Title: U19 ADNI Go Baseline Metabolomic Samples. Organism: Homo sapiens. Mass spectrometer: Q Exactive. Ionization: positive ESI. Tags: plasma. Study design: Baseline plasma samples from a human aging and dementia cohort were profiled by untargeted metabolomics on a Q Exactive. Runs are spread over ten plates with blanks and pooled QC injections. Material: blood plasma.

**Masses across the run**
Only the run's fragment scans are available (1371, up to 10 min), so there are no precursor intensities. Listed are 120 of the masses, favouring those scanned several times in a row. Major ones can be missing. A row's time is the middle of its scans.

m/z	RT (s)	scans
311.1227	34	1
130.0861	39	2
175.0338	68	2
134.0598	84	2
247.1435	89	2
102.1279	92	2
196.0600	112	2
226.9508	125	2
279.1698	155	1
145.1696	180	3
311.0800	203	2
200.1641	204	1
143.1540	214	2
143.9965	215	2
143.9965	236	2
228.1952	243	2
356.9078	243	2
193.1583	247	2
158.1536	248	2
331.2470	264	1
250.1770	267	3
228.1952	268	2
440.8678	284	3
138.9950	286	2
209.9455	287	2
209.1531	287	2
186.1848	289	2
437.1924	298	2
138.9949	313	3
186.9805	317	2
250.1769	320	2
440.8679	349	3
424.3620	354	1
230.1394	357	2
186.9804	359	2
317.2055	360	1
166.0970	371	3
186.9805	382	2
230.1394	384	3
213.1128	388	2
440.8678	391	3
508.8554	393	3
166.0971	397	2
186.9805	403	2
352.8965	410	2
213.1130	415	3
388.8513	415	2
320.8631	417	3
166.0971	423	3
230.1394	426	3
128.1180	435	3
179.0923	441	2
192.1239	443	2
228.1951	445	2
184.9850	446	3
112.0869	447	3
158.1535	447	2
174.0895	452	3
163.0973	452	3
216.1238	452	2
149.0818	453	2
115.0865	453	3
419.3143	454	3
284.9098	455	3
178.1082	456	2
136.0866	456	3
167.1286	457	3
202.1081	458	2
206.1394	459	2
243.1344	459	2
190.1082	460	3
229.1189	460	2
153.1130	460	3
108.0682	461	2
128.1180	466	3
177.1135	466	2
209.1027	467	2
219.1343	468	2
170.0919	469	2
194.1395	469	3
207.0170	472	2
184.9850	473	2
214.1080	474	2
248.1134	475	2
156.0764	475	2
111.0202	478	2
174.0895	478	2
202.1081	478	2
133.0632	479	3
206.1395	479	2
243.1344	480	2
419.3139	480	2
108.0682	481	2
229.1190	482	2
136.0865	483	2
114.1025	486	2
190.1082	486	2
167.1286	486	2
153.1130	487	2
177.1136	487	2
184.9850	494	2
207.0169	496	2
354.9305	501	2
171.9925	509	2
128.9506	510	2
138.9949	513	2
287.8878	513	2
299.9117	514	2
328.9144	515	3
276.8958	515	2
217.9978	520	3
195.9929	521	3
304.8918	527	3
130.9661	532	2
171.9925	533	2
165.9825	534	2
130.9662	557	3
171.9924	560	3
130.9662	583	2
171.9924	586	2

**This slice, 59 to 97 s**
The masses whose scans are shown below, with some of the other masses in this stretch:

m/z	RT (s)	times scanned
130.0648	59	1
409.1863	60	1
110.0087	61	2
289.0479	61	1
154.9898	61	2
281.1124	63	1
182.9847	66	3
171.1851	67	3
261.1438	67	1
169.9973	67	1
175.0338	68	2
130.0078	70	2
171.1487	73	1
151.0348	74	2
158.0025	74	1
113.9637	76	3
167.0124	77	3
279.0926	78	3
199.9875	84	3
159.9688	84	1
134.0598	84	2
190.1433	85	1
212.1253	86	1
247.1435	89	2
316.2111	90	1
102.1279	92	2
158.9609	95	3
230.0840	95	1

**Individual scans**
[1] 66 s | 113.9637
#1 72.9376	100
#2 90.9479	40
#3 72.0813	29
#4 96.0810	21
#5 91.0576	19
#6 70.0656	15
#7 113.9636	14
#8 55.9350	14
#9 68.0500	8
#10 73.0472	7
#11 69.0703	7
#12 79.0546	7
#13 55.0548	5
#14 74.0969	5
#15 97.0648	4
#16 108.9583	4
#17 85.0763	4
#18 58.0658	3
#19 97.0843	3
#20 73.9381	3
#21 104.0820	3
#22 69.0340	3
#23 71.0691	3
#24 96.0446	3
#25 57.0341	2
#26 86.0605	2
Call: Reads as iron adduct ion (FeC2H4NO+). A better scan would help confirm this.

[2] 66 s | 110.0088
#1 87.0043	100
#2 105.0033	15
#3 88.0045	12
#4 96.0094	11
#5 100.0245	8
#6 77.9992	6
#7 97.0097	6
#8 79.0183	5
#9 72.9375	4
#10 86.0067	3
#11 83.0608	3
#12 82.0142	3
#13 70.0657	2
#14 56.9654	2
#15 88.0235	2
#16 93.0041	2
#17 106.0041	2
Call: Reads as magnesium adduct ion (MgC3H4NO2+).

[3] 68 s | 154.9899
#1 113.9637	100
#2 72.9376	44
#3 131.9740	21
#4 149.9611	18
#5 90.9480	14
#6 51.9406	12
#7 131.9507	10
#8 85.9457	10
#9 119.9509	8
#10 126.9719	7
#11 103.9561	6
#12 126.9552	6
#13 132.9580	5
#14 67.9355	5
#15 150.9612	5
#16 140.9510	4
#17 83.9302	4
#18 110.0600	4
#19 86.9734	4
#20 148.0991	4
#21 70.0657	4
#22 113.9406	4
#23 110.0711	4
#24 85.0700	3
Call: Likely inorganic or metal-containing ion.

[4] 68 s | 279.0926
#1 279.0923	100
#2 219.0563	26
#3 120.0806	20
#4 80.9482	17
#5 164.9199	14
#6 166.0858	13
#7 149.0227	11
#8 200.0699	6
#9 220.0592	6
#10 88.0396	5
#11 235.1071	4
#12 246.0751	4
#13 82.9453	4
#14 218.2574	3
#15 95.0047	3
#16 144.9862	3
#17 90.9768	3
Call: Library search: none. No confident formula. Low-mass fragments fit 120.0806 C8H10N+, 88.0396 C3H6NO2+. Possible markers: 120.0806 (phenylalanine immonium).

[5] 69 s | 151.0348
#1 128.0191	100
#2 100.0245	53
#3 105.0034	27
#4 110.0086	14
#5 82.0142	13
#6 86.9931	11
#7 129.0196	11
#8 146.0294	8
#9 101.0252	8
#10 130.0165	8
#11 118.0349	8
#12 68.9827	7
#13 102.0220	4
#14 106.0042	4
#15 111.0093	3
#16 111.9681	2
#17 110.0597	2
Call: Reads as magnesium adduct ion (MgC5H7N2O2+).

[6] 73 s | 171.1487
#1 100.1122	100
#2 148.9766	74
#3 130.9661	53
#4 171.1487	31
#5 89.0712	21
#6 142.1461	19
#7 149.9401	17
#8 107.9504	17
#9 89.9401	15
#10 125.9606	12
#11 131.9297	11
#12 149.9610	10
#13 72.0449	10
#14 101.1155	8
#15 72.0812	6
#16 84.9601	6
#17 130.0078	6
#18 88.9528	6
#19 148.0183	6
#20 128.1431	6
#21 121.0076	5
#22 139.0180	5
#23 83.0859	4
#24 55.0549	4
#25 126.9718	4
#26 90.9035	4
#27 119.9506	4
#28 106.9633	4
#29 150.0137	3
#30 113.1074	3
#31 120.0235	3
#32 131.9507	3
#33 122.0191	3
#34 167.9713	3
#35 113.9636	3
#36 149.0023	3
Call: Likely formula C9H18N2O ([M+H]+, ion C9H19N2O+). Much of the strong signal is not assigned to this ion.

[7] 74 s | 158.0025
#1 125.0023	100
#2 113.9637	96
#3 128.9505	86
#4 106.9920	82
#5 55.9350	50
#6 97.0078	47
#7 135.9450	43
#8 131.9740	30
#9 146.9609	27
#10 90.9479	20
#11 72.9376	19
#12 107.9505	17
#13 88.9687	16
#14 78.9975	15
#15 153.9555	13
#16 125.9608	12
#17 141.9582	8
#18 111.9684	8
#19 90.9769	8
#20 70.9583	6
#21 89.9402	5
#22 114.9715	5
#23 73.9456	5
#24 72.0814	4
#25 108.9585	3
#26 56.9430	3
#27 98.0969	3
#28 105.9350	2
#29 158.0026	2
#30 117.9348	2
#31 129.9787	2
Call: Likely inorganic or metal-containing ion. A better scan would help confirm this.

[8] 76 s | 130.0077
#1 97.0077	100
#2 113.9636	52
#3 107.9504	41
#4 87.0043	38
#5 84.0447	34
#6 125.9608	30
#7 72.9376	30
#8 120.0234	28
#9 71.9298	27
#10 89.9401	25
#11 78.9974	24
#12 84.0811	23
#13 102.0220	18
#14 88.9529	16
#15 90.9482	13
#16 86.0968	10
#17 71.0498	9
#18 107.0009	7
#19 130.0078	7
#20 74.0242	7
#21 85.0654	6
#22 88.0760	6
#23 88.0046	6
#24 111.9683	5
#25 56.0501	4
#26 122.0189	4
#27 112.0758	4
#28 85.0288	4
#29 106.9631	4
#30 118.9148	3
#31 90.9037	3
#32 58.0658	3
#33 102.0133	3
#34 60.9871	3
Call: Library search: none. No confident formula.

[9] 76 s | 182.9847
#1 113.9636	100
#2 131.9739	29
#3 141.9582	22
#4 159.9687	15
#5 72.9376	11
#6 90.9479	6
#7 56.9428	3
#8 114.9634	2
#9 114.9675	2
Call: Likely inorganic or metal-containing ion.

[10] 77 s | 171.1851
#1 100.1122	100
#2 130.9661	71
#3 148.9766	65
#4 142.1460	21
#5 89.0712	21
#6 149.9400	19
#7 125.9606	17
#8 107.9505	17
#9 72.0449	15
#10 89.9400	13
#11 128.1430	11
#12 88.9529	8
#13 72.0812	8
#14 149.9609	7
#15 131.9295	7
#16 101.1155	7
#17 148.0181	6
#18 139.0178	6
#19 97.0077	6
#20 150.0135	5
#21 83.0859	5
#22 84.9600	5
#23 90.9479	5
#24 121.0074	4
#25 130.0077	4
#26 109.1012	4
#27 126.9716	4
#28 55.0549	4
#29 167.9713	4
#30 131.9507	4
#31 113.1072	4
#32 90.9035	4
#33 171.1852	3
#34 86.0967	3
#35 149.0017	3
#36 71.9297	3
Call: Likely formula C10H22N2 ([M+H]+, ion C10H23N2+). Much of the strong signal is not assigned to this ion.

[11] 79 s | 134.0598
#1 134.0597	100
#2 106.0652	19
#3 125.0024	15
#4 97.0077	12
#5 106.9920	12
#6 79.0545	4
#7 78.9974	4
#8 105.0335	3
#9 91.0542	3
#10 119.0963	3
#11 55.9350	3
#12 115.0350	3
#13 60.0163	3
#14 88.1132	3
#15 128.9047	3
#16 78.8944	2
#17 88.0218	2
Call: Composition C8H8NO+; not identified further.

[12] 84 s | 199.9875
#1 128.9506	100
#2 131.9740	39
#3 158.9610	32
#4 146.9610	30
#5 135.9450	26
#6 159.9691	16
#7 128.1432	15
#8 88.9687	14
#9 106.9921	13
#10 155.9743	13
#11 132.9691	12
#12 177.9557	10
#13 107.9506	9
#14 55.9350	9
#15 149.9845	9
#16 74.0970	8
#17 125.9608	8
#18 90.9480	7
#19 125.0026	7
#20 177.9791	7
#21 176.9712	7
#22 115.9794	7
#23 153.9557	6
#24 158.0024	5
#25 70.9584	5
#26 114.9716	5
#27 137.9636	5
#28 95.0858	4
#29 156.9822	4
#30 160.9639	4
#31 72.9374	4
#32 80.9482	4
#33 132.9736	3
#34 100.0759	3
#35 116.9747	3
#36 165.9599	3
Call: Likely inorganic or metal-containing ion.

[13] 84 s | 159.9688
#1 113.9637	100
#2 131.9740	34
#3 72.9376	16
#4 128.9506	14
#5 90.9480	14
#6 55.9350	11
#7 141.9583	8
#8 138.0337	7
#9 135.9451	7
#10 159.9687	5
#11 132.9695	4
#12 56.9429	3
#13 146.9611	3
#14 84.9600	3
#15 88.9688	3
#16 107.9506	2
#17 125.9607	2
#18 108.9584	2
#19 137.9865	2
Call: Likely inorganic or metal-containing ion.

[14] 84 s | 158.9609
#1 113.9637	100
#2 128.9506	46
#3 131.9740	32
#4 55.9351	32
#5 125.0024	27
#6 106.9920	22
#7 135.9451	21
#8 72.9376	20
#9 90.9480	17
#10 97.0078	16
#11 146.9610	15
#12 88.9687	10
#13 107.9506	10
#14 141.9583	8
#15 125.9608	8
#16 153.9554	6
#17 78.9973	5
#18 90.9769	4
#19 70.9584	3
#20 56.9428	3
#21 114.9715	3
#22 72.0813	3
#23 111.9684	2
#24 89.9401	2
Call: Likely inorganic or metal-containing ion.

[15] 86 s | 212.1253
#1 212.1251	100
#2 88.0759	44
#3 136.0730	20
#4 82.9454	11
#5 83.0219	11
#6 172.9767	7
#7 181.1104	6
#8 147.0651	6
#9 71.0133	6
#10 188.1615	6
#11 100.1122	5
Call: Likely formula C9H19NO3 ([M+Na]+, ion C9H19NNaO3+). This ion alone may not settle the call.
Annotated peaks:
- m/z 71.0133 C3H3O2+
- m/z 88.0759 C4H10NO+
- m/z 100.1122 C6H14N+
- m/z 136.0730 C6H11NNaO+
- m/z 212.1251 C9H19NNaO3+ precursor

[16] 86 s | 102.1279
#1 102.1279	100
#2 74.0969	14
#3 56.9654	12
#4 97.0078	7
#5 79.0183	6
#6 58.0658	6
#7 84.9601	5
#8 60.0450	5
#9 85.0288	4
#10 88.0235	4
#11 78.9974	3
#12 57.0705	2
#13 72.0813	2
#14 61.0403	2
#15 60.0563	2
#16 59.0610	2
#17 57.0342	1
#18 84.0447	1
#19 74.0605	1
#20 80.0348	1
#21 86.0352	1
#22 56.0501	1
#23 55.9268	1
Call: [M+H]+ of C6H15N; best candidate, uncertain: Triethylamine, CCN(CC)CC.

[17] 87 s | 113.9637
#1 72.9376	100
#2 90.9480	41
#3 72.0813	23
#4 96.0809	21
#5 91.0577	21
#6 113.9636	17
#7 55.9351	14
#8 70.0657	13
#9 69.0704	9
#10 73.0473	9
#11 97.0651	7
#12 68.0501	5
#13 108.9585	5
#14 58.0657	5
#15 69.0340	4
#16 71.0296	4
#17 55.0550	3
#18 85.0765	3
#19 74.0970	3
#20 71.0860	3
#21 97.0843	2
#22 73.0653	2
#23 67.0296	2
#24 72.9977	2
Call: Reads as iron adduct ion (FeC2H4NO+).

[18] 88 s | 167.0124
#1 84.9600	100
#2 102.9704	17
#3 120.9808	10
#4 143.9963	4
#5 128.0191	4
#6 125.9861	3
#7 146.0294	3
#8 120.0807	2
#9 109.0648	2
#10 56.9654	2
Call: Likely inorganic or metal-containing ion.

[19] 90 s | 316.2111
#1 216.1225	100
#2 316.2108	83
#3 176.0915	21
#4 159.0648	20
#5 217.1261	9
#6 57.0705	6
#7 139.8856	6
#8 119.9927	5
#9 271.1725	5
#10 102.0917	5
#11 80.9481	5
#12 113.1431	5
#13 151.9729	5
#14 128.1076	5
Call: [M+H]+ of C16H29NO5; best candidate, uncertain: COC(=O)CCC(=O)OCCN1C(C)(C)CC(O)CC1(C)C.
Structure candidates for C16H29NO5 [M+H]+, most likely first:
- COC(=O)CCC(=O)OCCN1C(C)(C)CC(O)CC1(C)C, p=0.61
- C=C(CC(=O)OC)OOCCN1C(C)(C)CC(O)CC1(C)C, p=0.06
- COC(=O)CCC(=O)OCCN1C(C)(C)CCC(O)C1(C)C, p=0.03
- something else, p=0.30
Annotated peaks:
- m/z 57.0705 C4H9+
- m/z 102.0917 C5H12NO+
- m/z 119.9927 C2H2NO5+
- m/z 128.1076 C7H14NO+
- m/z 159.0648 C7H11O4+
- m/z 176.0915 C7H14NO4+
- m/z 216.1225 C10H18NO4+
- m/z 316.2108 C16H30NO5+ precursor

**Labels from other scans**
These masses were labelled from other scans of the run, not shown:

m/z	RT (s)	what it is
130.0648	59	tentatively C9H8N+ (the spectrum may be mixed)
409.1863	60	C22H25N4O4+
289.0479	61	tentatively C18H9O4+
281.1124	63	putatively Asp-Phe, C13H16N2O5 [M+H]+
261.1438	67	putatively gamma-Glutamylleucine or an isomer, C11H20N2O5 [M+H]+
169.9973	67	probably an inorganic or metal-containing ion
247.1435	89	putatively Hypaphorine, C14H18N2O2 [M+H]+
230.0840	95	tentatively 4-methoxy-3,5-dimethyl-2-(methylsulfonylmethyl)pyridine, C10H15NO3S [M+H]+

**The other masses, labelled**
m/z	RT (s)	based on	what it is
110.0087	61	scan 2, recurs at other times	probably a magnesium adduct ion (perhaps background, or a peak's tail)
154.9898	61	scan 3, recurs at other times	probably an inorganic or metal-containing ion (perhaps background, or a peak's tail)
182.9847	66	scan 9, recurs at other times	probably an inorganic or metal-containing ion (perhaps background, or a peak's tail)
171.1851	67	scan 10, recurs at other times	probably C10H22N2 [M+H]+ (the spectrum may be mixed) (perhaps background, or a peak's tail)
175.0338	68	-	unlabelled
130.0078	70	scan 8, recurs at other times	unlabelled (perhaps background, or a peak's tail)
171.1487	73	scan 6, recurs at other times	probably C9H18N2O [M+H]+ (the spectrum may be mixed) (perhaps background, or a peak's tail)
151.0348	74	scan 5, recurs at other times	probably a magnesium adduct ion (perhaps background, or a peak's tail)
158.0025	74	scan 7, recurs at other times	probably an inorganic or metal-containing ion (perhaps background, or a peak's tail)
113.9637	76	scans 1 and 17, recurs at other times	probably an iron adduct ion (perhaps background, or a peak's tail)
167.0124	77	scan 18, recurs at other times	probably an inorganic or metal-containing ion (perhaps background, or a peak's tail)
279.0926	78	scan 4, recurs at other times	unlabelled (perhaps background, or a peak's tail)
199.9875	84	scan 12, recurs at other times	probably an inorganic or metal-containing ion (perhaps background, or a peak's tail)
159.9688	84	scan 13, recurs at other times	probably an inorganic or metal-containing ion (perhaps background, or a peak's tail)
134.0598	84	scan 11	probably C8H8NO+
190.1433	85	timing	probably [M+H]+ of the molecule that gives 212.1253 (C9H19NO3)
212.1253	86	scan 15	probably C9H19NO3 [M+Na]+
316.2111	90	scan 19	tentatively COC(=O)CCC(=O)OCCN1C(C)(C)CC(O)CC1(C)C, C16H29NO5 [M+H]+, usually a lab contaminant
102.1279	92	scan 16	tentatively Triethylamine, C6H15N [M+H]+, usually a lab contaminant
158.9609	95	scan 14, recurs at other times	probably an inorganic or metal-containing ion (perhaps background, or a peak's tail)

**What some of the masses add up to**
- At 86 s, 2 masses probably come from one molecule, C9H19NO3: 212.1253 [M+Na]+ and 190.1433 [M+H]+.